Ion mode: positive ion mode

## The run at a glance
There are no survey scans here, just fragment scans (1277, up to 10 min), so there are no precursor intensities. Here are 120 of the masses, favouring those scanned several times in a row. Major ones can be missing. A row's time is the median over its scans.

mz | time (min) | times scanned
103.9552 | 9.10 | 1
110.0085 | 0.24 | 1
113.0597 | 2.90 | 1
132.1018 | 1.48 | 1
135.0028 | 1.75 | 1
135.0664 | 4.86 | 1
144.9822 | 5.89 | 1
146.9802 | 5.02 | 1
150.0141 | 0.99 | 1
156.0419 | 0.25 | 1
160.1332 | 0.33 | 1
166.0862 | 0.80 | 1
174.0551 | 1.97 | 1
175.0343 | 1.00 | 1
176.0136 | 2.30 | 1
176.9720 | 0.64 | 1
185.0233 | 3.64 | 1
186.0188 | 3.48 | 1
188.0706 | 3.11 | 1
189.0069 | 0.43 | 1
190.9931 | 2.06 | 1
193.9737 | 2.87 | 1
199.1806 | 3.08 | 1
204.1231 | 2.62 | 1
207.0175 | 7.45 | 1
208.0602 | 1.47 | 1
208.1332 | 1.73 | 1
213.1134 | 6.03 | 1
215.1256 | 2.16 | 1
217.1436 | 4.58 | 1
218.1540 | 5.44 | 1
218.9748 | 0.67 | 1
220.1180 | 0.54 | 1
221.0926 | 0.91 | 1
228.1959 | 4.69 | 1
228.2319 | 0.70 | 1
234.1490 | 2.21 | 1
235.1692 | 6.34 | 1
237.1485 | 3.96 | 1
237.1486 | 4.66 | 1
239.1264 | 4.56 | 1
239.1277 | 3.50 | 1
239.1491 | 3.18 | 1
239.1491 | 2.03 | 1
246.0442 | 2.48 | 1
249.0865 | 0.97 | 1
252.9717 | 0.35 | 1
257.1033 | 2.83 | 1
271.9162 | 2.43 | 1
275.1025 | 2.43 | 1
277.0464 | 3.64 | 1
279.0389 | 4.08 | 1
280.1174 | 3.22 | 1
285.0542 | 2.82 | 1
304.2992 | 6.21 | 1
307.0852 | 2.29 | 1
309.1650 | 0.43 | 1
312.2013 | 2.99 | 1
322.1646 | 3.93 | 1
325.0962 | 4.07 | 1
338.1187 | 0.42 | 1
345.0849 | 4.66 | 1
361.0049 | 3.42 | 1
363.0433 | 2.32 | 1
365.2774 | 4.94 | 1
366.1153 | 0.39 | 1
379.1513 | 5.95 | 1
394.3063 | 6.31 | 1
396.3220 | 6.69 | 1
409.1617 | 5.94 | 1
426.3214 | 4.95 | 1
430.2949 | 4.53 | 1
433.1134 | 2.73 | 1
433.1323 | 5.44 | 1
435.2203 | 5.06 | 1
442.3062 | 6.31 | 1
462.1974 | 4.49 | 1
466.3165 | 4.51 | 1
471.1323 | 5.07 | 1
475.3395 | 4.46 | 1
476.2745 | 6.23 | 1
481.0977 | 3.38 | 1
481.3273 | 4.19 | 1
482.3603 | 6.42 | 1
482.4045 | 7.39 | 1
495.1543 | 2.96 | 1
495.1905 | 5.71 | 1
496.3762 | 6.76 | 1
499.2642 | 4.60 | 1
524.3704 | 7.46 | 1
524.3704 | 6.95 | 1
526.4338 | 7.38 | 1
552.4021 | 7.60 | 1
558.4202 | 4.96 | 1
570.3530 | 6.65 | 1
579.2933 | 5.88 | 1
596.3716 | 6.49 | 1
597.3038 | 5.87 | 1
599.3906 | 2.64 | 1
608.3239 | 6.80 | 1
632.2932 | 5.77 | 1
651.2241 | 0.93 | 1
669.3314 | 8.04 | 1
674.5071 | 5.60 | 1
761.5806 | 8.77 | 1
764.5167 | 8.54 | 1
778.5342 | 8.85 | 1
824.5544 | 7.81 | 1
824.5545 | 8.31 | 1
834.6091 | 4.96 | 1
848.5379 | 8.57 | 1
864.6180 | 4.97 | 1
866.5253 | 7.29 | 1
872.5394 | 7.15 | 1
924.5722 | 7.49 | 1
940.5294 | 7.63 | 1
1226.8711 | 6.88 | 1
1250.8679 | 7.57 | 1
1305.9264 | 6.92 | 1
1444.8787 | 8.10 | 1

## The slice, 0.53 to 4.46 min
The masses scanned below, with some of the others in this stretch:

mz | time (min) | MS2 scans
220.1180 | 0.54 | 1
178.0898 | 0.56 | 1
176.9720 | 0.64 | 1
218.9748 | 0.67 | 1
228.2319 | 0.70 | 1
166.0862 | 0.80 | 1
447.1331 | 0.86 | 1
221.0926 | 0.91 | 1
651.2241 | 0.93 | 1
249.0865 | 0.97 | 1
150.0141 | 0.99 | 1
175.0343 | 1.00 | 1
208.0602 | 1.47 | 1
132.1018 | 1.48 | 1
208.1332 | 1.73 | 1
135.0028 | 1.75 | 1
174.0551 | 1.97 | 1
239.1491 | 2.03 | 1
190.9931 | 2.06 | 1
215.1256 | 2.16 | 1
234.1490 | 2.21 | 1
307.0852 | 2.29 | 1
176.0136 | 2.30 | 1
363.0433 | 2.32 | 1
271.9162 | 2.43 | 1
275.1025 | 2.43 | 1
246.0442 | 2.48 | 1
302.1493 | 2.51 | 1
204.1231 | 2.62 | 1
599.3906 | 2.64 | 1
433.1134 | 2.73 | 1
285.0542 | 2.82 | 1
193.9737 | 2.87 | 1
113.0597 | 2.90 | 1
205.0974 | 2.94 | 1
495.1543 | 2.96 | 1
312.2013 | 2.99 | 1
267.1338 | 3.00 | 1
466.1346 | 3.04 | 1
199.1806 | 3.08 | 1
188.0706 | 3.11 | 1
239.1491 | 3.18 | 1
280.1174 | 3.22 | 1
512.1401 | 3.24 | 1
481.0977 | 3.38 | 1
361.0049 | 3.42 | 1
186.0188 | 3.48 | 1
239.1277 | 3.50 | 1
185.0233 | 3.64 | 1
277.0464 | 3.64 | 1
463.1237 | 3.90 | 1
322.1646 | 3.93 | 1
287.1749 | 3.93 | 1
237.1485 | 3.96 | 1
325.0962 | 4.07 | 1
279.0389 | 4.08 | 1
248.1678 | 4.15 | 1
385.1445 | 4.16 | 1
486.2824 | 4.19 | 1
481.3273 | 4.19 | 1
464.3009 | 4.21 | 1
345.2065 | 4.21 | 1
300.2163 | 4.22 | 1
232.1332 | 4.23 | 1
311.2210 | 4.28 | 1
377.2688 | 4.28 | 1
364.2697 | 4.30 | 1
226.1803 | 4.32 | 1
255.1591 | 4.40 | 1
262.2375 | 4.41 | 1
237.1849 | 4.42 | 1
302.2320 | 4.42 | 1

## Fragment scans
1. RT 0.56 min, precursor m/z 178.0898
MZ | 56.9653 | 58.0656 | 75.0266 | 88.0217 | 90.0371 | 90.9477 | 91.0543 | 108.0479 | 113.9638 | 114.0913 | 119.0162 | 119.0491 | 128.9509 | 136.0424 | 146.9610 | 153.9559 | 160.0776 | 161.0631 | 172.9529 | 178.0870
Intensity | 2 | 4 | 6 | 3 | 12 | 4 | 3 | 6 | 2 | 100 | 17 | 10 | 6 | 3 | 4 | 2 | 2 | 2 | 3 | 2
Ion formula probably C7H16NO2S+.
Fragment ions: 58.0656 C3H8N+ | 75.0266 C3H7S+ | 90.0371 C3H8NS+ | 108.0479 C3H10NOS+ | 114.0913 C6H12NO+ | 119.0162 C4H7O2S+

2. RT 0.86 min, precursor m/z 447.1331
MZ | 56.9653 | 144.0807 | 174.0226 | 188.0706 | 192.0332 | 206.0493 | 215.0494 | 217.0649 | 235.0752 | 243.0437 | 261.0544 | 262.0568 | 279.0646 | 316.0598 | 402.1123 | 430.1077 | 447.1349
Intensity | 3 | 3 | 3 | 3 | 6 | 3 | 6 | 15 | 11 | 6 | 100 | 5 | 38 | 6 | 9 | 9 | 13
Level 4: C20H22N4O6S | [M+H]+.
Fragment ions: 192.0332 C6H10NO4S+ | 402.1123 C19H20N3O5S+ | 430.1077 C20H20N3O6S+ | 447.1349 precursor

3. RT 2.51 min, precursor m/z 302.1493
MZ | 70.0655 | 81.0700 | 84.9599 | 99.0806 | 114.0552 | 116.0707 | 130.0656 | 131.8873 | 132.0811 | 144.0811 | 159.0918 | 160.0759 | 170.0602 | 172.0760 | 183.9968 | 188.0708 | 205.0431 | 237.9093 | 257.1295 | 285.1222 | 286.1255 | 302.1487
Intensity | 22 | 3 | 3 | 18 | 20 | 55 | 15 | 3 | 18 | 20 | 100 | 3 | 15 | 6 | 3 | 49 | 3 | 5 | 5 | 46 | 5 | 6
[M+H]+ of C16H19N3O3: trp-pro, NC(Cc1c[nH]c2ccccc12)C(=O)N1CCCC1C(=O)O, or an isomer much like it.
Fragment ions: 70.0655 C4H8N+ | 99.0806 C6H11O+ | 114.0552 C5H8NO2+ | 116.0707 C5H10NO2+ | 130.0656 C9H8N+ | 132.0811 C9H10N+ | 144.0811 C10H10N+ | 159.0918 C10H11N2+ | 170.0602 C11H8NO+ | 172.0760 C11H10NO+ | 188.0708 C11H10NO2+ | 257.1295 C15H17N2O2+ | 302.1487 precursor

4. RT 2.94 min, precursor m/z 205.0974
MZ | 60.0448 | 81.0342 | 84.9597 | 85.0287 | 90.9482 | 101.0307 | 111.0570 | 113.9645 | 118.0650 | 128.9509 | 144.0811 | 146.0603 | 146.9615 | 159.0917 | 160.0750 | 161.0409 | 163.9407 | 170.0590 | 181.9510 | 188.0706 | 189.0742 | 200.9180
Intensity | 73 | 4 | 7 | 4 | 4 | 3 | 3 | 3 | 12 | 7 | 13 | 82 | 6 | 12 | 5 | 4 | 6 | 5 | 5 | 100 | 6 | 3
Composition C11H13N2O2+; not identified further.
Fragment ions: 60.0448 C2H6NO+ | 118.0650 C8H8N+ | 144.0811 C10H10N+ | 146.0603 C9H8NO+ | 159.0917 C10H11N2+ | 160.0750 C10H10NO+ | 188.0706 C11H10NO2+

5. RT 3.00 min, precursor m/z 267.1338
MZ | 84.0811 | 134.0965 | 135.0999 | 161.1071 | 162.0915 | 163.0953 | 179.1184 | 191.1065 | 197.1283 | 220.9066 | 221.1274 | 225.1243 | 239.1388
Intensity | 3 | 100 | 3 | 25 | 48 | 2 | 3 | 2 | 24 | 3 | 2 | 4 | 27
Likely formula C13H18N2O4 ([M+H]+, ion C13H19N2O4+).
Fragment ions: 134.0965 C9H12N+ | 161.1071 C10H13N2+ | 162.0915 C10H12NO+ | 197.1283 C10H17N2O2+ | 239.1388 C12H19N2O3+
Structure candidates for C13H18N2O4 [M+H]+, most likely first: CC(=O)NC(CCCCn1cccc1C=O)C(=O)O (in silico) 0.19 | none of these 0.81

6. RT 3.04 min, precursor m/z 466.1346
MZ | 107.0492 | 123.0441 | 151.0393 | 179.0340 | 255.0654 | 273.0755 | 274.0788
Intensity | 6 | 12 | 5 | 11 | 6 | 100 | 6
Likely formula C21H20O11 ([M+NH4]+, ion C21H24NO11+).
Fragment ions: 107.0492 C7H7O+ | 123.0441 C7H7O2+ | 151.0393 C8H7O3+ | 179.0340 C9H7O4+ | 255.0654 C15H11O4+ | 273.0755 C15H13O5+

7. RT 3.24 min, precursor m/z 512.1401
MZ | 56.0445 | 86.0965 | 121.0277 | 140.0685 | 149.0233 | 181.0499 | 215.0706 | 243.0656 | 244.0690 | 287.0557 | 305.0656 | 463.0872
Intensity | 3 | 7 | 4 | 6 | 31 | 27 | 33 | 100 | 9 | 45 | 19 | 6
Ion formula probably C22H26NO13+.
Fragment ions: 121.0277 C7H5O2+ | 149.0233 C8H5O3+ | 181.0499 C9H9O4+ | 215.0706 C13H11O3+ | 243.0656 C14H11O4+ | 287.0557 C15H11O6+ | 305.0656 C15H13O7+ | 463.0872 C21H19O12+

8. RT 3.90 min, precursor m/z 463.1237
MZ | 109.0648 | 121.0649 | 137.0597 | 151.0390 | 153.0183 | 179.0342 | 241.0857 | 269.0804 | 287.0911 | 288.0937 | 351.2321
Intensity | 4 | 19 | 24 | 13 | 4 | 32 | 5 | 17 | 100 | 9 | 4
Composition C22H23O11+; not identified further.
Fragment ions: 121.0649 C8H9O+ | 137.0597 C8H9O2+ | 151.0390 C8H7O3+ | 179.0342 C9H7O4+ | 241.0857 C15H13O3+ | 269.0804 C16H13O4+ | 287.0911 C16H15O5+

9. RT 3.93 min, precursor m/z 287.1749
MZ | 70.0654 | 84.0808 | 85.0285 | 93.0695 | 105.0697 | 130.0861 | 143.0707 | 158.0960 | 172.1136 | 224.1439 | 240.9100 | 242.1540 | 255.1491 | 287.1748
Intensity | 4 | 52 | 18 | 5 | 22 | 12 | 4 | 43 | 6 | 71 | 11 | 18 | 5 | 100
Ion formula probably C17H23N2O2+.
Fragment ions: 70.0654 C4H8N+ | 84.0808 C5H10N+ | 85.0285 C4H5O2+ | 93.0695 C7H9+ | 105.0697 C8H9+ | 130.0861 C6H12NO2+ | 158.0960 C11H12N+ | 224.1439 C16H18N+ | 242.1540 C16H20NO+ | 255.1491 C16H19N2O+ | 287.1748 precursor

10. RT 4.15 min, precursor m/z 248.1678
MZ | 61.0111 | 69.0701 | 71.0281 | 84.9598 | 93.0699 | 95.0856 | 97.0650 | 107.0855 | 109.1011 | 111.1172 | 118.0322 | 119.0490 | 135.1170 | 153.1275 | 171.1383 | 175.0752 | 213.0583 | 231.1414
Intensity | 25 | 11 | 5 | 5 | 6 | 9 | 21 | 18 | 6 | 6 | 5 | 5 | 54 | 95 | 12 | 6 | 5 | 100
Composition C12H26NO2S+; not identified further.
Fragment ions: 61.0111 C2H5S+ | 69.0701 C5H9+ | 93.0699 C7H9+ | 95.0856 C7H11+ | 97.0650 C6H9O+ | 107.0855 C8H11+ | 109.1011 C8H13+ | 111.1172 C8H15+ | 118.0322 C4H8NOS+ | 135.1170 C10H15+ | 153.1275 C10H17O+ | 171.1383 C10H19O2+ | 231.1414 C12H23O2S+

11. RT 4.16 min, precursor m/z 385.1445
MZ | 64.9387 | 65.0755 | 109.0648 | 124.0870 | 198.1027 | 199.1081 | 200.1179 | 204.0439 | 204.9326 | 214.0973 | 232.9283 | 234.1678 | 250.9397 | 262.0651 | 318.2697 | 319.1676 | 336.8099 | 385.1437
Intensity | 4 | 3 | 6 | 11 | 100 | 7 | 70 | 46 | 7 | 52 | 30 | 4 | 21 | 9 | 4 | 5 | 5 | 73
Likely formula C18H20N6O2S ([M+H]+, ion C18H21N6O2S+).
Fragment ions: 109.0648 C7H9O+ | 124.0870 C6H10N3+ | 200.1179 C12H14N3+ | 214.0973 C12H12N3O+ | 262.0651 C12H12N3O2S+ | 319.1676 C18H19N6+ | 385.1437 precursor
Structure candidates for C18H20N6O2S [M+H]+, most likely first: Cc1cc(C)nc(Nc2ccc(S(=O)(=O)Nc3nc(C)cc(C)n3)cc2)n1 (in silico) 0.23 | none of these 0.77

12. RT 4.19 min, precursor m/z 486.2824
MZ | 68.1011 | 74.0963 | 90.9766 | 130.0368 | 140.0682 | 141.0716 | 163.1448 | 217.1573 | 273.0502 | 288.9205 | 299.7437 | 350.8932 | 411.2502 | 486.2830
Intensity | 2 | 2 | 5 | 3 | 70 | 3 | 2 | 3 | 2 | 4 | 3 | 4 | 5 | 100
[M+Na]+ of C26H41NO6; best candidate, uncertain: 7-oxo-glycodeoxycholate, CC(CCC(=O)NCC(=O)O)C1CCC2C3C(=O)CC4CC(O)CCC4(C)C3CC(O)C12C. This ion alone may not settle the call.
Fragment ions: 140.0682 C5H11NNaO2+ | 411.2502 C24H36NaO4+ | 486.2830 precursor

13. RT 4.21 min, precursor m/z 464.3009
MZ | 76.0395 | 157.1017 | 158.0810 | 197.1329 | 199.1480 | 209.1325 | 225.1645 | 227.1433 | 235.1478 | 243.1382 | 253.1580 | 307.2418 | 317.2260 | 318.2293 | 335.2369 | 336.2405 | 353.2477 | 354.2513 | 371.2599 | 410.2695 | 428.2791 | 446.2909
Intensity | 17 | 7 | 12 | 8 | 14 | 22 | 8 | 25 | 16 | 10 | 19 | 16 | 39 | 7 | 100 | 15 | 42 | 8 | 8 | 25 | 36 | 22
Appears at about the same time as scan 12, and together they fit one molecule, C26H41NO6, as [M+Na]+ there and [M+H]+ here. That would make the ion C26H42NO6+.
Fragment ions: 76.0395 C2H6NO2+ | 157.1017 C12H13+ | 158.0810 C7H12NO3+ | 197.1329 C15H17+ | 199.1480 C15H19+ | 209.1325 C16H17+ | 225.1645 C17H21+ | 227.1433 C16H19O+ | 235.1478 C18H19+ | 253.1580 C18H21O+ | 307.2418 C23H31+ | 317.2260 C24H29+ | 335.2369 C24H31O+ | 353.2477 C24H33O2+ | 410.2695 C26H36NO3+ | 428.2791 C26H38NO4+ | 446.2909 C26H40NO5+

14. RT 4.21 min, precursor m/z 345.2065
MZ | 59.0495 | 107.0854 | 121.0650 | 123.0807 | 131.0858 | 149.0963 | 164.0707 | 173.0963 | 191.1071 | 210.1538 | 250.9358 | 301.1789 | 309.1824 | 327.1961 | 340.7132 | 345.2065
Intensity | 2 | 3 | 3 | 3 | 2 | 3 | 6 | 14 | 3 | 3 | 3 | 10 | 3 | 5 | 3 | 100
Composition C21H29O4+; not identified further. Likely class: Steroids and steroid derivatives.
Fragment ions: 59.0495 C3H7O+ | 107.0854 C8H11+ | 121.0650 C8H9O+ | 123.0807 C8H11O+ | 131.0858 C10H11+ | 149.0963 C10H13O+ | 173.0963 C12H13O+ | 191.1071 C12H15O2+ | 301.1789 C19H25O3+ | 327.1961 C21H27O3+ | 345.2065 precursor
Structure candidates, most likely first: Hydrocortisone, CC12CCC(=O)C=C1CCC1C2C(O)CC2(C)C1CCC2(O)C(=O)CO as [M+H-H2O]+ 0.23 | Deprodone, CC(=O)C1(O)CCC2C3CCC4=CC(=O)C=CC4(C)C3C(O)CC21C as [M+H]+ 0.15 | CC(=O)C1CCC2C3CC(O)C4=CC(=O)CCC4(C)C3C(=O)CC12C as [M+H]+ 0.10 | none of these 0.52

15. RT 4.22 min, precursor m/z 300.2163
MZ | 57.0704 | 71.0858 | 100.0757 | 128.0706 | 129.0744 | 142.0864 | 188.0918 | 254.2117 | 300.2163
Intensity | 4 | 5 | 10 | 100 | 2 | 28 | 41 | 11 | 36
Likely formula C16H29NO4 ([M+H]+, ion C16H30NO4+).
Fragment ions: 71.0858 C5H11+ | 100.0757 C5H10NO+ | 128.0706 C6H10NO2+ | 142.0864 C7H12NO2+ | 188.0918 C8H14NO4+ | 254.2117 C15H28NO2+ | 300.2163 precursor
Structure candidates for C16H29NO4 [M+H]+, most likely first: 4-(2-ethylhexoxy)-4-oxo-2-pyrrolidin-1-ylbutanoic acid, CCCCC(CC)COC(=O)CC(C(=O)O)N1CCCC1 0.22 | CCCCC(CC)COC(=O)CCN1CCCC1C(=O)O (in silico) 0.08 | none of these 0.70

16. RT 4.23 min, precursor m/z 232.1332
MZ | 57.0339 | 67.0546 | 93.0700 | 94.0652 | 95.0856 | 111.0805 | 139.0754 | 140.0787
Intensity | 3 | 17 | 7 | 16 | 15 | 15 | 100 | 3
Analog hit: Methfuroxam | Cc1oc(C)c(C(=O)Nc2ccccc2)c1C | [M+H]+ | delta +2.0157 | +H2. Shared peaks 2, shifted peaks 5. Likely C14H17NO2, observed as [M+H]+. Reads as two more hydrogens (a reduced form). Treat the relationship as a lead only.
Fragment ions: 57.0339 C3H5O+ | 67.0546 C5H7+ | 93.0700 C7H9+ | 94.0652 C6H8N+ | 95.0856 C7H11+ | 111.0805 C7H11O+ | 139.0754 C8H11O2+

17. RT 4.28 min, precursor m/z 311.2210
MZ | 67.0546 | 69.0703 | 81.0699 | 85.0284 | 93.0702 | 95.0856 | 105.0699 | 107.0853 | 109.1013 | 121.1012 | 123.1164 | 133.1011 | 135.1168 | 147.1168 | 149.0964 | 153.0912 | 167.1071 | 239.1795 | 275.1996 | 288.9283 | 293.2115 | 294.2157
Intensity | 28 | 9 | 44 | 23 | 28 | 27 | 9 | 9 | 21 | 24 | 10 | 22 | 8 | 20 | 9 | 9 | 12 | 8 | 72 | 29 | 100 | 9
Composition C18H31O4+; not identified further.
Fragment ions: 67.0546 C5H7+ | 69.0703 C5H9+ | 81.0699 C6H9+ | 85.0284 C4H5O2+ | 93.0702 C7H9+ | 95.0856 C7H11+ | 105.0699 C8H9+ | 107.0853 C8H11+ | 109.1013 C8H13+ | 121.1012 C9H13+ | 123.1164 C9H15+ | 133.1011 C10H13+ | 135.1168 C10H15+ | 147.1168 C11H15+ | 149.0964 C10H13O+ | 153.0912 C9H13O2+ | 167.1071 C10H15O2+ | 239.1795 C18H23+ | 275.1996 C18H27O2+ | 293.2115 C18H29O3+

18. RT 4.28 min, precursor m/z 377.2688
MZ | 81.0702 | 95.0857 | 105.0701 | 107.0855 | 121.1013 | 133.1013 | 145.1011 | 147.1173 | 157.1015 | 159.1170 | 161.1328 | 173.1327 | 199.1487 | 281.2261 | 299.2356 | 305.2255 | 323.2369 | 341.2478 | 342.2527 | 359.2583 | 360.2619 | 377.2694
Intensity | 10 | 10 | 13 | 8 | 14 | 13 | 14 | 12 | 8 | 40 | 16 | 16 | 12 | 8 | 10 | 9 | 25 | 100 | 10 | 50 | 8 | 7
Composition C23H37O4+; not identified further.
Fragment ions: 81.0702 C6H9+ | 95.0857 C7H11+ | 105.0701 C8H9+ | 107.0855 C8H11+ | 121.1013 C9H13+ | 133.1013 C10H13+ | 145.1011 C11H13+ | 147.1173 C11H15+ | 157.1015 C12H13+ | 159.1170 C12H15+ | 161.1328 C12H17+ | 173.1327 C13H17+ | 199.1487 C15H19+ | 281.2261 C21H29+ | 305.2255 C23H29+ | 323.2369 C23H31O+ | 341.2478 C23H33O2+ | 359.2583 C23H35O3+ | 377.2694 precursor

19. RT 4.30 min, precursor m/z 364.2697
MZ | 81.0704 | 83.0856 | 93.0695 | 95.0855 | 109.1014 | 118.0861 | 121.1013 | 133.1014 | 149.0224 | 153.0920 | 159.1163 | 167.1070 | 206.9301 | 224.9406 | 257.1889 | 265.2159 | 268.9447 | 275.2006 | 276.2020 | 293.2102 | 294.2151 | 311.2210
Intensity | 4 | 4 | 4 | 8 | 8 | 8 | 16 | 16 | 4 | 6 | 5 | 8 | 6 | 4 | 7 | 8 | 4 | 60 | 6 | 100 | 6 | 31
Likely formula C18H34O6 ([M+NH4]+, ion C18H38NO6+). Likely class: Fatty Acyls.
Fragment ions: 81.0704 C6H9+ | 83.0856 C6H11+ | 93.0695 C7H9+ | 95.0855 C7H11+ | 109.1014 C8H13+ | 121.1013 C9H13+ | 133.1014 C10H13+ | 153.0920 C9H13O2+ | 159.1163 C12H15+ | 167.1070 C10H15O2+ | 265.2159 C17H29O2+ | 275.2006 C18H27O2+ | 293.2102 C18H29O3+ | 311.2210 C18H31O4+
Structure candidates for C18H34O6 [M+NH4]+, most likely first: Phloionic acid, O=C(O)CCCCCCCC(O)C(O)CCCCCCCC(=O)O 0.46 | none of these 0.54

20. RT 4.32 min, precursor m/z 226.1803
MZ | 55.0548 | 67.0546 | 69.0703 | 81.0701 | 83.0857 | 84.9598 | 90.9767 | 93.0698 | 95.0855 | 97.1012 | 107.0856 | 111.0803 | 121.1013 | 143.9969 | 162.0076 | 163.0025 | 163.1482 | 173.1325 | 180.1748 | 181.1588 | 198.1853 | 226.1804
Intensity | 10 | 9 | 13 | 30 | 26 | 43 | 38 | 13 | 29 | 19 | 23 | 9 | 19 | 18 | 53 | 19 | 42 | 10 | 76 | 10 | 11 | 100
Composition C13H24NO2+; not identified further.
Fragment ions: 55.0548 C4H7+ | 67.0546 C5H7+ | 69.0703 C5H9+ | 81.0701 C6H9+ | 83.0857 C6H11+ | 93.0698 C7H9+ | 95.0855 C7H11+ | 97.1012 C7H13+ | 107.0856 C8H11+ | 111.0803 C7H11O+ | 121.1013 C9H13+ | 163.1482 C12H19+ | 173.1325 C13H17+ | 180.1748 C12H22N+ | 181.1588 C12H21O+ | 198.1853 C12H24NO+ | 226.1804 precursor

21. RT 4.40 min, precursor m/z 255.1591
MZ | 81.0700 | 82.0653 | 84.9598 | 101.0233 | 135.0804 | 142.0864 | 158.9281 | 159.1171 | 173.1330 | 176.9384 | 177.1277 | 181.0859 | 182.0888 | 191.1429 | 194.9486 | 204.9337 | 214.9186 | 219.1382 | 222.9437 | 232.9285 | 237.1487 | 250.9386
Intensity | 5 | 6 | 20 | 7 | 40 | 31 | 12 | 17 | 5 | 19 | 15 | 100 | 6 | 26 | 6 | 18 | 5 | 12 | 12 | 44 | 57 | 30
Likely formula C14H22O4 ([M+H]+, ion C14H23O4+).
Fragment ions: 81.0700 C6H9+ | 101.0233 C4H5O3+ | 135.0804 C9H11O+ | 159.1171 C12H15+ | 173.1330 C13H17+ | 177.1277 C12H17O+ | 181.0859 C10H13O3+ | 191.1429 C13H19O+ | 219.1382 C14H19O2+ | 237.1487 C14H21O3+

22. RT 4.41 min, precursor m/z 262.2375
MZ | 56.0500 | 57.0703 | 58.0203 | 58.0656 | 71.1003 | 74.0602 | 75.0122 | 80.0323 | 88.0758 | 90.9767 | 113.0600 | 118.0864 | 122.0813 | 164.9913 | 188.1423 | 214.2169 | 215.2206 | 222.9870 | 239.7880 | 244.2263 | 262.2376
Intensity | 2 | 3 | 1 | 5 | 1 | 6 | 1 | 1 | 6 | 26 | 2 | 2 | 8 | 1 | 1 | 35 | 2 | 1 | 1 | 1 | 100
Composition C14H32NO3+; not identified further. Likely class: Organonitrogen compounds.
Fragment ions: 56.0500 C3H6N+ | 57.0703 C4H9+ | 58.0656 C3H8N+ | 74.0602 C3H8NO+ | 88.0758 C4H10NO+ | 113.0600 C6H9O2+ | 118.0864 C5H12NO2+ | 122.0813 C4H12NO3+ | 214.2169 C13H28NO+ | 262.2376 precursor
Structure candidates for C14H32NO3 [M]+, most likely first: CCCCCCCCCC[N+](O)(CCO)CCO (in silico) 0.15 | none of these 0.85

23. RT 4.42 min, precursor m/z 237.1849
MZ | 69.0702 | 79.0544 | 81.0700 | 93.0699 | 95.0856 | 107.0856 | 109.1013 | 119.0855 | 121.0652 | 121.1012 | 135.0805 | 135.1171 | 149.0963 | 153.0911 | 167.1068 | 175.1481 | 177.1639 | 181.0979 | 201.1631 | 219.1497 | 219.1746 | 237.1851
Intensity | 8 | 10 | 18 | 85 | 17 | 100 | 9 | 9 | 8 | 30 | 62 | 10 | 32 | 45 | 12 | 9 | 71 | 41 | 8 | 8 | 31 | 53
Composition C15H25O2+; not identified further.
Fragment ions: 69.0702 C5H9+ | 79.0544 C6H7+ | 81.0700 C6H9+ | 93.0699 C7H9+ | 95.0856 C7H11+ | 107.0856 C8H11+ | 109.1013 C8H13+ | 119.0855 C9H11+ | 121.0652 C8H9O+ | 121.1012 C9H13+ | 135.0805 C9H11O+ | 135.1171 C10H15+ | 149.0963 C10H13O+ | 153.0911 C9H13O2+ | 167.1068 C10H15O2+ | 175.1481 C13H19+ | 177.1639 C13H21+ | 201.1631 C15H21+ | 219.1746 C15H23O+ | 237.1851 precursor

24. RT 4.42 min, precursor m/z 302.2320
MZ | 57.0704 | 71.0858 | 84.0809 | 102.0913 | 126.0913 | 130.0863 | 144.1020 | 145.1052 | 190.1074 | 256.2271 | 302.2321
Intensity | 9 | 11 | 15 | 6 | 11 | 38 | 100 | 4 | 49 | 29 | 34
Likely formula C16H31NO4 ([M+H]+, ion C16H32NO4+).
Fragment ions: 57.0704 C4H9+ | 71.0858 C5H11+ | 84.0809 C5H10N+ | 102.0913 C5H12NO+ | 126.0913 C7H12NO+ | 130.0863 C6H12NO2+ | 144.1020 C7H14NO2+ | 190.1074 C8H16NO4+ | 256.2271 C15H30NO2+ | 302.2321 precursor

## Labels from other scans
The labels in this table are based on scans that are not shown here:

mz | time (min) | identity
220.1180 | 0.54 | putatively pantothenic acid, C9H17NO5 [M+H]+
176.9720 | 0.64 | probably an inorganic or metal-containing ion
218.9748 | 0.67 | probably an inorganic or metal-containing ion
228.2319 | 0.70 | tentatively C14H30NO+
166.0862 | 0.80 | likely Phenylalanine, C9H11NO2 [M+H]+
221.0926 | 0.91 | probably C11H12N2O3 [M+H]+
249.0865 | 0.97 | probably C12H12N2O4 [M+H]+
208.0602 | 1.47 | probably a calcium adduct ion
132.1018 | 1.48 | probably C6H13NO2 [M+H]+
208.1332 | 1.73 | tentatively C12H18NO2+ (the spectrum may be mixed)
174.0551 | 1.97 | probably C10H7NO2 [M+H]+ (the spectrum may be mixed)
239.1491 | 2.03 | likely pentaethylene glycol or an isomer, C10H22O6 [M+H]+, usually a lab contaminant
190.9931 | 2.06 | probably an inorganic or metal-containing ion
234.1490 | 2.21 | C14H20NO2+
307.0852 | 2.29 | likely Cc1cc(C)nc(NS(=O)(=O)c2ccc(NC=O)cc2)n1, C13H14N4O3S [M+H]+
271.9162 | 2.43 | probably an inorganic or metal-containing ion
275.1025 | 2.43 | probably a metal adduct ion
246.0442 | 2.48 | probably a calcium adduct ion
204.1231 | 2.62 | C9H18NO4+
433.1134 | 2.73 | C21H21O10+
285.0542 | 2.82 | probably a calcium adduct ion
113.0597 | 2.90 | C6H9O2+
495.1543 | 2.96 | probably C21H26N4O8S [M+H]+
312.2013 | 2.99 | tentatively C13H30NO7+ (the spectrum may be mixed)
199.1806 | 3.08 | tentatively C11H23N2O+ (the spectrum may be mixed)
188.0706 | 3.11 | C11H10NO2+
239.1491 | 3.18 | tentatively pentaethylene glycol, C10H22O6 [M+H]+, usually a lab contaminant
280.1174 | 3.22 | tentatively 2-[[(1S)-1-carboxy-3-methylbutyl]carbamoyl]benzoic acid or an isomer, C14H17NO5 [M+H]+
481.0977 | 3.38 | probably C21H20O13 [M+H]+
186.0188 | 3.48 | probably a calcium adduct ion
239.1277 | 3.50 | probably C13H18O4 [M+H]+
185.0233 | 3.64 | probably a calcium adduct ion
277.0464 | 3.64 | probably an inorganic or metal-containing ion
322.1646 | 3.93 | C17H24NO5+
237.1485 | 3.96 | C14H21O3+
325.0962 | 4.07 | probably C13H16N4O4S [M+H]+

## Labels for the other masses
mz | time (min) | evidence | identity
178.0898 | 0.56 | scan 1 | tentatively C7H16NO2S+
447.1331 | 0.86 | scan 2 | probably C20H22N4O6S [M+H]+
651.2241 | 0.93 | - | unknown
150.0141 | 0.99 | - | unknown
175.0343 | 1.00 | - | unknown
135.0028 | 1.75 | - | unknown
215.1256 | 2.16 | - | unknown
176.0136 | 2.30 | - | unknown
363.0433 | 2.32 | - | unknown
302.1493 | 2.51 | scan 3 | trp-pro or an isomer, C16H19N3O3 [M+H]+
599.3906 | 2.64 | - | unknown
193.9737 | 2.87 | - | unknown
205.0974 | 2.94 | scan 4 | C11H13N2O2+
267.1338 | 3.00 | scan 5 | probably C13H18N2O4 [M+H]+
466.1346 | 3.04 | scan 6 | probably C21H20O11 [M+NH4]+
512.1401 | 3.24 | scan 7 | tentatively C22H26NO13+
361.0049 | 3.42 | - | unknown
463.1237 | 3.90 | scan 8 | C22H23O11+
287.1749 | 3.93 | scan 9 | tentatively C17H23N2O2+
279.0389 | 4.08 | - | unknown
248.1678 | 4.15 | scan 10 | C12H26NO2S+
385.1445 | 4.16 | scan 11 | probably C18H20N6O2S [M+H]+
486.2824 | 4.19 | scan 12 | tentatively 7-oxo-glycodeoxycholate, C26H41NO6 [M+Na]+
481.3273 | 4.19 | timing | probably [M+NH4]+ of the molecule that gives 486.2824 (tentatively 7-oxo-glycodeoxycholate)
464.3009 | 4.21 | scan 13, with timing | probably [M+H]+ of the molecule that gives 486.2824 (tentatively 7-oxo-glycodeoxycholate)
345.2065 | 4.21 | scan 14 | C21H29O4+
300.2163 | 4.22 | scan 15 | probably C16H29NO4 [M+H]+
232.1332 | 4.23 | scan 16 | probably C14H17NO2 [M+H]+
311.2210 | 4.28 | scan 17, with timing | probably [M+H-2H2O]+ of the molecule that gives 364.2697 (C18H34O6)
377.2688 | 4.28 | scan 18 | C23H37O4+
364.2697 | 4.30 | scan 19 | probably C18H34O6 [M+NH4]+
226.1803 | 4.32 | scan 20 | C13H24NO2+
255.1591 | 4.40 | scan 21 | probably C14H22O4 [M+H]+
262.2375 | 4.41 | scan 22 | C14H32NO3+
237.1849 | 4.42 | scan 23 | C15H25O2+
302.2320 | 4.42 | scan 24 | probably C16H31NO4 [M+H]+

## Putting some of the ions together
- At 4.19 min, 3 masses probably come from one molecule, tentatively 7-oxo-glycodeoxycholate (C26H41NO6): 486.2824 [M+Na]+, 464.3009 [M+H]+ and 481.3273 [M+NH4]+.
- At 4.30 min, 2 masses probably come from one molecule, C18H34O6: 364.2697 [M+NH4]+ and 311.2210 [M+H-2H2O]+.